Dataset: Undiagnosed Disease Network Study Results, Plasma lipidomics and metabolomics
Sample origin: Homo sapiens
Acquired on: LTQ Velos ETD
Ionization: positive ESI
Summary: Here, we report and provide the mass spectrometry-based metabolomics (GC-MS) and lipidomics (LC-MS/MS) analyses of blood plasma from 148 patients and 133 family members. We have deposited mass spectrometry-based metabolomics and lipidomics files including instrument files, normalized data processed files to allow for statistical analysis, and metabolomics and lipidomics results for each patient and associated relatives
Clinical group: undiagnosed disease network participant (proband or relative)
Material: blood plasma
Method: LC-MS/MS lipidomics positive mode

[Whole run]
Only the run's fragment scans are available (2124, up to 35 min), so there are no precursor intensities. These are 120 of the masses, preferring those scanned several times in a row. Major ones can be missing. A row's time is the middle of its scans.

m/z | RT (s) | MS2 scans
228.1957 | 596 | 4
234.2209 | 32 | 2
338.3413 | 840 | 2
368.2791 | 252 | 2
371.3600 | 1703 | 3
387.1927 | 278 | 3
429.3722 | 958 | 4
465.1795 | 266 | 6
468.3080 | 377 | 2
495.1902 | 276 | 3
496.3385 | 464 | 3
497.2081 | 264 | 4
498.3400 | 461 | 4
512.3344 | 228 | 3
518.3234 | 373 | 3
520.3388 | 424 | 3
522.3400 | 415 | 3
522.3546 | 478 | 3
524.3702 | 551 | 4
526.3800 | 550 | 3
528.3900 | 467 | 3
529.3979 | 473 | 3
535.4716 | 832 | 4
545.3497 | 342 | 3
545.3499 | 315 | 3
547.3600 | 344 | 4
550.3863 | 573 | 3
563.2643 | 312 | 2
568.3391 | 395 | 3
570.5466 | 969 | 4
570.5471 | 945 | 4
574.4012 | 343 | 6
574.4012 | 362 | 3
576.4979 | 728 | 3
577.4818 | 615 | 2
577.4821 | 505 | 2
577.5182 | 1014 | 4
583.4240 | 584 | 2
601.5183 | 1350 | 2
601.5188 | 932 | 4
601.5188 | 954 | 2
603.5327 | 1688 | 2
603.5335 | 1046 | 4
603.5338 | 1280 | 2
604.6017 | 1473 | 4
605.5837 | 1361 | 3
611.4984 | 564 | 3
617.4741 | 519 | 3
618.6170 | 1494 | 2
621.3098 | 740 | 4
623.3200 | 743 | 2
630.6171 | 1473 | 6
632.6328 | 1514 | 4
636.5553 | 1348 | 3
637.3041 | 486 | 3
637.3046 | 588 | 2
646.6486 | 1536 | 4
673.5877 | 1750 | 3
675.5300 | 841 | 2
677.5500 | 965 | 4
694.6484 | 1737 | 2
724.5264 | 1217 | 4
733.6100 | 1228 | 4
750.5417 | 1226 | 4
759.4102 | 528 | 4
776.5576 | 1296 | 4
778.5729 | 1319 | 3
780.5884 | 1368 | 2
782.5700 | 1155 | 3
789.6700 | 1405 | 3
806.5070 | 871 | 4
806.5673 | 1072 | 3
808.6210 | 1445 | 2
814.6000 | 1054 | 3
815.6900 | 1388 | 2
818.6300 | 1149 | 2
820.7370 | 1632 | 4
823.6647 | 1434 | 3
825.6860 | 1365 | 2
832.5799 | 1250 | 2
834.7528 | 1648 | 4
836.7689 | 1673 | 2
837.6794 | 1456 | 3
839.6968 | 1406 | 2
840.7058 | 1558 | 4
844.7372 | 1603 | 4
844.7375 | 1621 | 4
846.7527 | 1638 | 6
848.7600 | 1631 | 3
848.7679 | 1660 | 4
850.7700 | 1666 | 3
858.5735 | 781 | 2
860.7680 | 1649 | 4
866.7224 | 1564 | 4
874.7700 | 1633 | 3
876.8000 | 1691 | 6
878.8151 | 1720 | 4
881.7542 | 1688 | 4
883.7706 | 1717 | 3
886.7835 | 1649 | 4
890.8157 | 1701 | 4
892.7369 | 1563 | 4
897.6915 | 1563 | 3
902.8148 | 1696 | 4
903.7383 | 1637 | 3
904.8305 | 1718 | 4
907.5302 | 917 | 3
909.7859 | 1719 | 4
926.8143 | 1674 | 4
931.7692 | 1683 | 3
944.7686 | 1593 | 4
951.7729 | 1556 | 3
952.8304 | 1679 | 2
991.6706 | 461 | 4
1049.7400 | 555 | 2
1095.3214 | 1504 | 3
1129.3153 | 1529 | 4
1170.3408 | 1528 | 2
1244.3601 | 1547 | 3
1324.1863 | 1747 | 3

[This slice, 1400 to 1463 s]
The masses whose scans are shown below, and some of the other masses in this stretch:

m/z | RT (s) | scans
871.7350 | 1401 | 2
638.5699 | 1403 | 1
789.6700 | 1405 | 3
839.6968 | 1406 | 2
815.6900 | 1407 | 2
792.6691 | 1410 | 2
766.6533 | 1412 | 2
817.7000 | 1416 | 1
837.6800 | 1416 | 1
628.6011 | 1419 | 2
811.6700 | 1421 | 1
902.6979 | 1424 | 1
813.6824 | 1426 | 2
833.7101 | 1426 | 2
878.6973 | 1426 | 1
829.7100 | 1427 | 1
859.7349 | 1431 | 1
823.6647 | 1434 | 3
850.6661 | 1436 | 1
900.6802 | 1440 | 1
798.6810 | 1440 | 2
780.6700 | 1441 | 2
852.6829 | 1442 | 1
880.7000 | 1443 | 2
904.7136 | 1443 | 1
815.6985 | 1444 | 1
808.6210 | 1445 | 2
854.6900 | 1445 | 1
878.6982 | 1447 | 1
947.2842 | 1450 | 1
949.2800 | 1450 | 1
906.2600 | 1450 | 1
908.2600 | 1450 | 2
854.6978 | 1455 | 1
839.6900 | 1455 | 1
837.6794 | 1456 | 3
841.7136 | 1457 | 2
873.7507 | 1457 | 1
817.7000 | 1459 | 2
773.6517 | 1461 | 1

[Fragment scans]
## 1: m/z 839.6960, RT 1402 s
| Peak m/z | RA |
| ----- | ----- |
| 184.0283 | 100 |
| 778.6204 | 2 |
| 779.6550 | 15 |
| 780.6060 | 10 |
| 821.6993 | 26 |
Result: Ion C49H96N2O6P+, likely [M+H]+ of C49H95N2O6P; structure open. This scan alone may not settle the call.
Assigned peaks: m/z 184.0283 C8H9O3P+•; m/z 779.6550 C47H90NO5P+•

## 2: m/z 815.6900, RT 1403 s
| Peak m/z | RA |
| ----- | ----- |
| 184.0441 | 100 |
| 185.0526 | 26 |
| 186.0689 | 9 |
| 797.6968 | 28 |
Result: Tentatively the lipid SM 42:2;O2 (C47H93N2O6P, [M+H]+). The selected precursor is its M+2 isotope peak.

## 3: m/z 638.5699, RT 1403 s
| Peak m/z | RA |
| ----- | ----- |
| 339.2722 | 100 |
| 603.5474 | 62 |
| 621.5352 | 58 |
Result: Tentative composition C39H76NO5+. Some main peaks are unassigned, so the spectrum may be mixed.

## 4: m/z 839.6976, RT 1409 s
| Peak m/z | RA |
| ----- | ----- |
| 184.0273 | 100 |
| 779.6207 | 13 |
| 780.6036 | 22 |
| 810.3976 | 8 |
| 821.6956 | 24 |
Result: Tentative composition C49H96N2O6P+. This scan alone may not settle the call.

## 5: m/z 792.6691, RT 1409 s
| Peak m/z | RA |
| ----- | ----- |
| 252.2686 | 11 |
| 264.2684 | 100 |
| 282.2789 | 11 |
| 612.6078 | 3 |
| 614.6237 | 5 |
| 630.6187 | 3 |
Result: Likely the lipid HexCer 42:2;O2 (C48H91NO8, [M+H-H2O]+).
Assigned peaks: m/z 252.2686 C17H34N+; m/z 264.2684 C18H34N+; m/z 282.2789 C18H36NO+; m/z 614.6237 C42H80NO+

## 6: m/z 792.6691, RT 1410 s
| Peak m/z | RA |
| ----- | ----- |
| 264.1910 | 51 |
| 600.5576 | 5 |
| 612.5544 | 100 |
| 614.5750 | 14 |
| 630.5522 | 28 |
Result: Ion C48H90NO7+, likely [M+H-H2O]+ of C48H91NO8; structure open. This scan alone may not settle the call.
Assigned peaks: m/z 600.5576 C36H74NO5+; m/z 612.5544 C37H74NO5+

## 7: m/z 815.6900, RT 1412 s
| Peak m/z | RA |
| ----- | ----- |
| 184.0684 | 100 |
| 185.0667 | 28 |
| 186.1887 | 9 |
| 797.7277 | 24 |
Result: Tentative composition C47H94N2O6P+. The selected precursor is its M+2 isotope peak.

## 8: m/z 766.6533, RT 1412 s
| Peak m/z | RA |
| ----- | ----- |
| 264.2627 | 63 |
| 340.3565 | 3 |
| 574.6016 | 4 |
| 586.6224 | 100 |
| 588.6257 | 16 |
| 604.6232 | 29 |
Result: Ion formula C46H88NO7+; adduct and structure open. This scan alone may not settle the call.

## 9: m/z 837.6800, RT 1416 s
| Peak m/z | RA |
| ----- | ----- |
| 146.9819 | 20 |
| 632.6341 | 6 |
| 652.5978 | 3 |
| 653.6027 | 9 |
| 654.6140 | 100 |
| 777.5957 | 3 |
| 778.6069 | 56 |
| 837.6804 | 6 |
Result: Likely the lipid SM 42:1;O2 (C47H95N2O6P, [M+Na]+).
Assigned peaks: m/z 146.9819 C2H5NaO4P+; m/z 654.6140 C42H81NNaO2+; m/z 778.6069 C44H86NNaO6P+; m/z 837.6804 C47H95N2NaO6P+ precursor

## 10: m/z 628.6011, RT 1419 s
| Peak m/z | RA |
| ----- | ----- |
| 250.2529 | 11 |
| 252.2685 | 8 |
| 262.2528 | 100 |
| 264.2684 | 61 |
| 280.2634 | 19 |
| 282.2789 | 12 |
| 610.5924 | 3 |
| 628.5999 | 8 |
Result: Ion formula C42H78NO2+; adduct and structure open.
Assigned peaks: m/z 250.2529 C17H32N+; m/z 252.2685 C17H34N+; m/z 262.2528 C18H32N+; m/z 264.2684 C18H34N+; m/z 280.2634 C18H34NO+; m/z 282.2789 C18H36NO+; m/z 628.5999 C42H78NO2+ precursor

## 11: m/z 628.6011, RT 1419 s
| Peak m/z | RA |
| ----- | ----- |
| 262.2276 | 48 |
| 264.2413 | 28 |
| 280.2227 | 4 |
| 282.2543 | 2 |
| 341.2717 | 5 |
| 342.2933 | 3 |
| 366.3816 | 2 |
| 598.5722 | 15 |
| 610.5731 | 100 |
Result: Ion formula C42H78NO2+; adduct and structure open. This scan alone may not settle the call.

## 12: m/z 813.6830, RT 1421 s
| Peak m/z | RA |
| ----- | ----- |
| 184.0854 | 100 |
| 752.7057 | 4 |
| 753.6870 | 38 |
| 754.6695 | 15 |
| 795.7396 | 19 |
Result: Likely the lipid SM 42:2;O2 (C47H93N2O6P, [M+H]+).

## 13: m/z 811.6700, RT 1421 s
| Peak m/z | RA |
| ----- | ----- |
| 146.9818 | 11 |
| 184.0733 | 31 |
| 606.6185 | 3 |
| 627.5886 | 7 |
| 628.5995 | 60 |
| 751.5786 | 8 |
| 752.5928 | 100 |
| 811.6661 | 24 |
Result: Likely the lipid SM 40:0;O2 (C45H93N2O6P, [M+Na]+).
Assigned peaks: m/z 146.9818 C2H5NaO4P+; m/z 752.5928 C42H84NNaO6P+; m/z 811.6661 C45H93N2NaO6P+ precursor

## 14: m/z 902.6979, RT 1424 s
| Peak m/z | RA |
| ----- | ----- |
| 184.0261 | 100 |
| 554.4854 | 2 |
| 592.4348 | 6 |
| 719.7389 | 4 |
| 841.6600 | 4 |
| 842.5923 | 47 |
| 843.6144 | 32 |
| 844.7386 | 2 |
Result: Tentative composition C54H97NO7P+. This scan alone may not settle the call. Some main peaks are unassigned, so the spectrum may be mixed.

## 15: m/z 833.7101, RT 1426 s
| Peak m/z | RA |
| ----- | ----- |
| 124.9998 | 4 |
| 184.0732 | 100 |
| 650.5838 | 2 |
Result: Tentatively the lipid SM 42:0;O3 (C47H97N2O7P, [M+H]+).
Assigned peaks: m/z 184.0732 C5H15NO4P+

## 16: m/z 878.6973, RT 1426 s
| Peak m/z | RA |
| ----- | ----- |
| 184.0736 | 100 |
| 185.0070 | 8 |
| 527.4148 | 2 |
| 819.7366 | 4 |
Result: ether phosphatidylcholine; PC O-44:5; C52H96NO7P; [M+H]+.
Assigned peaks: m/z 184.0736 C5H15NO4P+

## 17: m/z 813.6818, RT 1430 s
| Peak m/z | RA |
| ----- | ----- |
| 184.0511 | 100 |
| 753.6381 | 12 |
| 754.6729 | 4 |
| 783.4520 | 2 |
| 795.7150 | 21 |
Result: Likely the lipid SM 42:2;O2 (C47H93N2O6P, [M+H]+). This scan alone may not settle the call.

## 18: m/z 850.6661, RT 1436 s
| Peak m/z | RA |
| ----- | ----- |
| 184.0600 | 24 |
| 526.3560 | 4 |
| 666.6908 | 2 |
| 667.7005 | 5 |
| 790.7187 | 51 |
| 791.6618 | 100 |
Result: Tentative composition C50H93NO7P+. This scan alone may not settle the call.

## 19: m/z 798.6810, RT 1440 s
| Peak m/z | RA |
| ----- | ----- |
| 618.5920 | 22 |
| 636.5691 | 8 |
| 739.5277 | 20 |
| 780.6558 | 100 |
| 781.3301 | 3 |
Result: Tentative composition C47H92NO8+. This scan alone may not settle the call. Some main peaks are unassigned, so the spectrum may be mixed.

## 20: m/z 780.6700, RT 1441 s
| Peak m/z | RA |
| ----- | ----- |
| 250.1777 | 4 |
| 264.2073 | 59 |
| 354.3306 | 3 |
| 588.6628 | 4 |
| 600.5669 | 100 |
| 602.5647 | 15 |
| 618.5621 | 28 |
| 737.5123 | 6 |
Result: Ion C47H90NO7+, likely [M+H-H2O]+ of C47H91NO8; structure open. This scan alone may not settle the call.
Assigned peaks: m/z 264.2073 C17H28O2+•; m/z 602.5647 C40H74O3+•

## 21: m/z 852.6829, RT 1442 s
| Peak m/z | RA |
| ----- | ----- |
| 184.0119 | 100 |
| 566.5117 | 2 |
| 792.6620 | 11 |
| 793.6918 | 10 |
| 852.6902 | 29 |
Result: Tentative composition C50H95NO7P+. This scan alone may not settle the call.

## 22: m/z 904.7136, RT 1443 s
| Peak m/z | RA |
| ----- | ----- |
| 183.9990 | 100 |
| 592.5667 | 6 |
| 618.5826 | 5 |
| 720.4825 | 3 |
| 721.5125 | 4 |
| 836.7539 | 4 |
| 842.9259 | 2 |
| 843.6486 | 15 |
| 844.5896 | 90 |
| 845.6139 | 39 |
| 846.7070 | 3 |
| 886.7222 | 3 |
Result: Tentative composition C54H99NO7P+. This scan alone may not settle the call.

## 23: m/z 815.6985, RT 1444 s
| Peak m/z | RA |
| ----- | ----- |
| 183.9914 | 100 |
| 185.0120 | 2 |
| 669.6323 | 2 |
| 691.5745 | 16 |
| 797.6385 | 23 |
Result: Tentatively the lipid SM 42:1;O2 (C47H95N2O6P, [M+H]+). This scan alone may not settle the call.
Assigned peaks: m/z 183.9914 C7H5O4P+•; m/z 691.5745 C38H80N2O6P+

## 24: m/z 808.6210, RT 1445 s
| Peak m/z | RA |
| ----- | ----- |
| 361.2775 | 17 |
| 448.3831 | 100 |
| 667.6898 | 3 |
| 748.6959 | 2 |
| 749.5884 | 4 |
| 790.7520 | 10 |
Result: Ion formula C47H87NO7P+; adduct and structure open. This scan alone may not settle the call.
Assigned peaks: m/z 361.2775 C26H35N+•

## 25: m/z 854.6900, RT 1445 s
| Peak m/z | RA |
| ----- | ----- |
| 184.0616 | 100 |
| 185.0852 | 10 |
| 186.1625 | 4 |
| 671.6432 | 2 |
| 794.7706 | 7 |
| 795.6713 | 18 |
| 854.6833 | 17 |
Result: Tentative composition C50H95NO7P+. The selected precursor is its M+2 isotope peak.

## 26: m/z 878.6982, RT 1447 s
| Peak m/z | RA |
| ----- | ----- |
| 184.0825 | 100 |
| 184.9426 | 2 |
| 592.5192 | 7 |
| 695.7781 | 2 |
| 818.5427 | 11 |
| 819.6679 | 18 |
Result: Tentative composition C52H97NO7P+. This scan alone may not settle the call.

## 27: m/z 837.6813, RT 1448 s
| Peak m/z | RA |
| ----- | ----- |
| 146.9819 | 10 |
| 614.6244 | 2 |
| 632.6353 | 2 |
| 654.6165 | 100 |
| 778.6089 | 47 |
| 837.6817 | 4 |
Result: Likely the lipid SM 42:1;O2 (C47H95N2O6P, [M+Na]+).
Assigned peaks: m/z 146.9819 C2H5NaO4P+; m/z 778.6089 C44H86NNaO6P+; m/z 837.6817 C47H95N2NaO6P+ precursor

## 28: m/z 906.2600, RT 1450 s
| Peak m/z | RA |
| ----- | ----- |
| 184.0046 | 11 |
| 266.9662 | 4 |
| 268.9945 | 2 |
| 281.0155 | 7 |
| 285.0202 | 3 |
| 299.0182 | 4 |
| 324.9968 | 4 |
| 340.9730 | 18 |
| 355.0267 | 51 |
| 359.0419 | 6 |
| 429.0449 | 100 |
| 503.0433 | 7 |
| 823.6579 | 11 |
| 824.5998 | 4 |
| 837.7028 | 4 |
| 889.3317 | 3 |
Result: Reads as siloxane background ion. This scan alone may not settle the call.

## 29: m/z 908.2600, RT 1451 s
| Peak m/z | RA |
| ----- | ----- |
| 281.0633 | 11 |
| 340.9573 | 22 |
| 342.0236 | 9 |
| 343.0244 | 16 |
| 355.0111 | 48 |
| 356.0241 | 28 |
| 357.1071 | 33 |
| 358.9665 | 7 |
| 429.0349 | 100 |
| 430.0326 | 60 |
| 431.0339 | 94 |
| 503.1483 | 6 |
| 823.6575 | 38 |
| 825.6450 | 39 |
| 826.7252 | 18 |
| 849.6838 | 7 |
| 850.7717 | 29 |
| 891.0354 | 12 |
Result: Reads as siloxane background ion. This scan alone may not settle the call.

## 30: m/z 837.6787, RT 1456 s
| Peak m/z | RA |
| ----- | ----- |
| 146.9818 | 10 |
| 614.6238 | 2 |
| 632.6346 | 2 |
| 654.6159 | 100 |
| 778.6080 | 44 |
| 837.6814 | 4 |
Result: Likely the lipid SM 42:1;O2 (C47H95N2O6P, [M+Na]+).
Assigned peaks: m/z 146.9818 C2H5NaO4P+; m/z 778.6080 C44H86NNaO6P+; m/z 837.6814 C47H95N2NaO6P+ precursor

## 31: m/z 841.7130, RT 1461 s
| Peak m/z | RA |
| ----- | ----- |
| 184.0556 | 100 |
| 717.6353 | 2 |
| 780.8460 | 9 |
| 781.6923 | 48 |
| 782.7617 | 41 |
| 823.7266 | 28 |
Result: Tentative composition C49H98N2O6P+. This scan alone may not settle the call. Some main peaks are unassigned, so the spectrum may be mixed.

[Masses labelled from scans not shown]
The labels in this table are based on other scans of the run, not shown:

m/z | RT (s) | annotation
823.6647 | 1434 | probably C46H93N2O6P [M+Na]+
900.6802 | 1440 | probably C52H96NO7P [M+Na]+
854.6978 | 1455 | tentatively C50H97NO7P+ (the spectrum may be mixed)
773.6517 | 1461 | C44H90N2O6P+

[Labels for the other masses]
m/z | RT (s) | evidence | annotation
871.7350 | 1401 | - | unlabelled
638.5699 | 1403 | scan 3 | tentatively C39H76NO5+ (the spectrum may be mixed)
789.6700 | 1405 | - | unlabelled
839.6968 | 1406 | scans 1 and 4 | probably C49H95N2O6P [M+H]+
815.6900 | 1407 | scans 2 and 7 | perhaps an isotope peak of C47H94N2O6P+
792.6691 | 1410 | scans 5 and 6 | likely HexCer 42:2;O2, C48H91NO8 [M+H-H2O]+
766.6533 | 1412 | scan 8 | probably C46H88NO7+
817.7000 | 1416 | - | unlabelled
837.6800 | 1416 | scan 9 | likely SM 42:1;O2, C47H95N2O6P [M+Na]+
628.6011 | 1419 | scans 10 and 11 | C42H78NO2+
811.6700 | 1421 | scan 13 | likely SM 40:0;O2, C45H93N2O6P [M+Na]+
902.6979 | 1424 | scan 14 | tentatively C54H97NO7P+ (the spectrum may be mixed)
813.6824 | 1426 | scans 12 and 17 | likely SM 42:2;O2, C47H93N2O6P [M+H]+
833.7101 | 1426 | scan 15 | tentatively SM 42:0;O3, C47H97N2O7P [M+H]+
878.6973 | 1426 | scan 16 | PC O-44:5, C52H96NO7P [M+H]+
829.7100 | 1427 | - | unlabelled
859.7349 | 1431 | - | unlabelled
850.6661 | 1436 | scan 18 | tentatively C50H93NO7P+
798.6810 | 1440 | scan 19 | tentatively C47H92NO8+ (the spectrum may be mixed)
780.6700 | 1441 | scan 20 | probably C47H91NO8 [M+H-H2O]+
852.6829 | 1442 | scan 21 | tentatively C50H95NO7P+
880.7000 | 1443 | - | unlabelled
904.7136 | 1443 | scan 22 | tentatively C54H99NO7P+
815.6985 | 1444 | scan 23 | tentatively SM 42:1;O2, C47H95N2O6P [M+H]+
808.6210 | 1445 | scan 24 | probably C47H87NO7P+
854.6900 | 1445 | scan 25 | perhaps an isotope peak of C50H95NO7P+
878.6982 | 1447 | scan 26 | tentatively C52H97NO7P+
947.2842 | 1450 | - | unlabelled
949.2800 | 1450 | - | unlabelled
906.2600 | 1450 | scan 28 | probably a siloxane background ion
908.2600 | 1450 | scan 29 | probably a siloxane background ion
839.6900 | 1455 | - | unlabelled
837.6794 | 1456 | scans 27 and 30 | likely SM 42:1;O2, C47H95N2O6P [M+Na]+
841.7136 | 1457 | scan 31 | tentatively C49H98N2O6P+ (the spectrum may be mixed)
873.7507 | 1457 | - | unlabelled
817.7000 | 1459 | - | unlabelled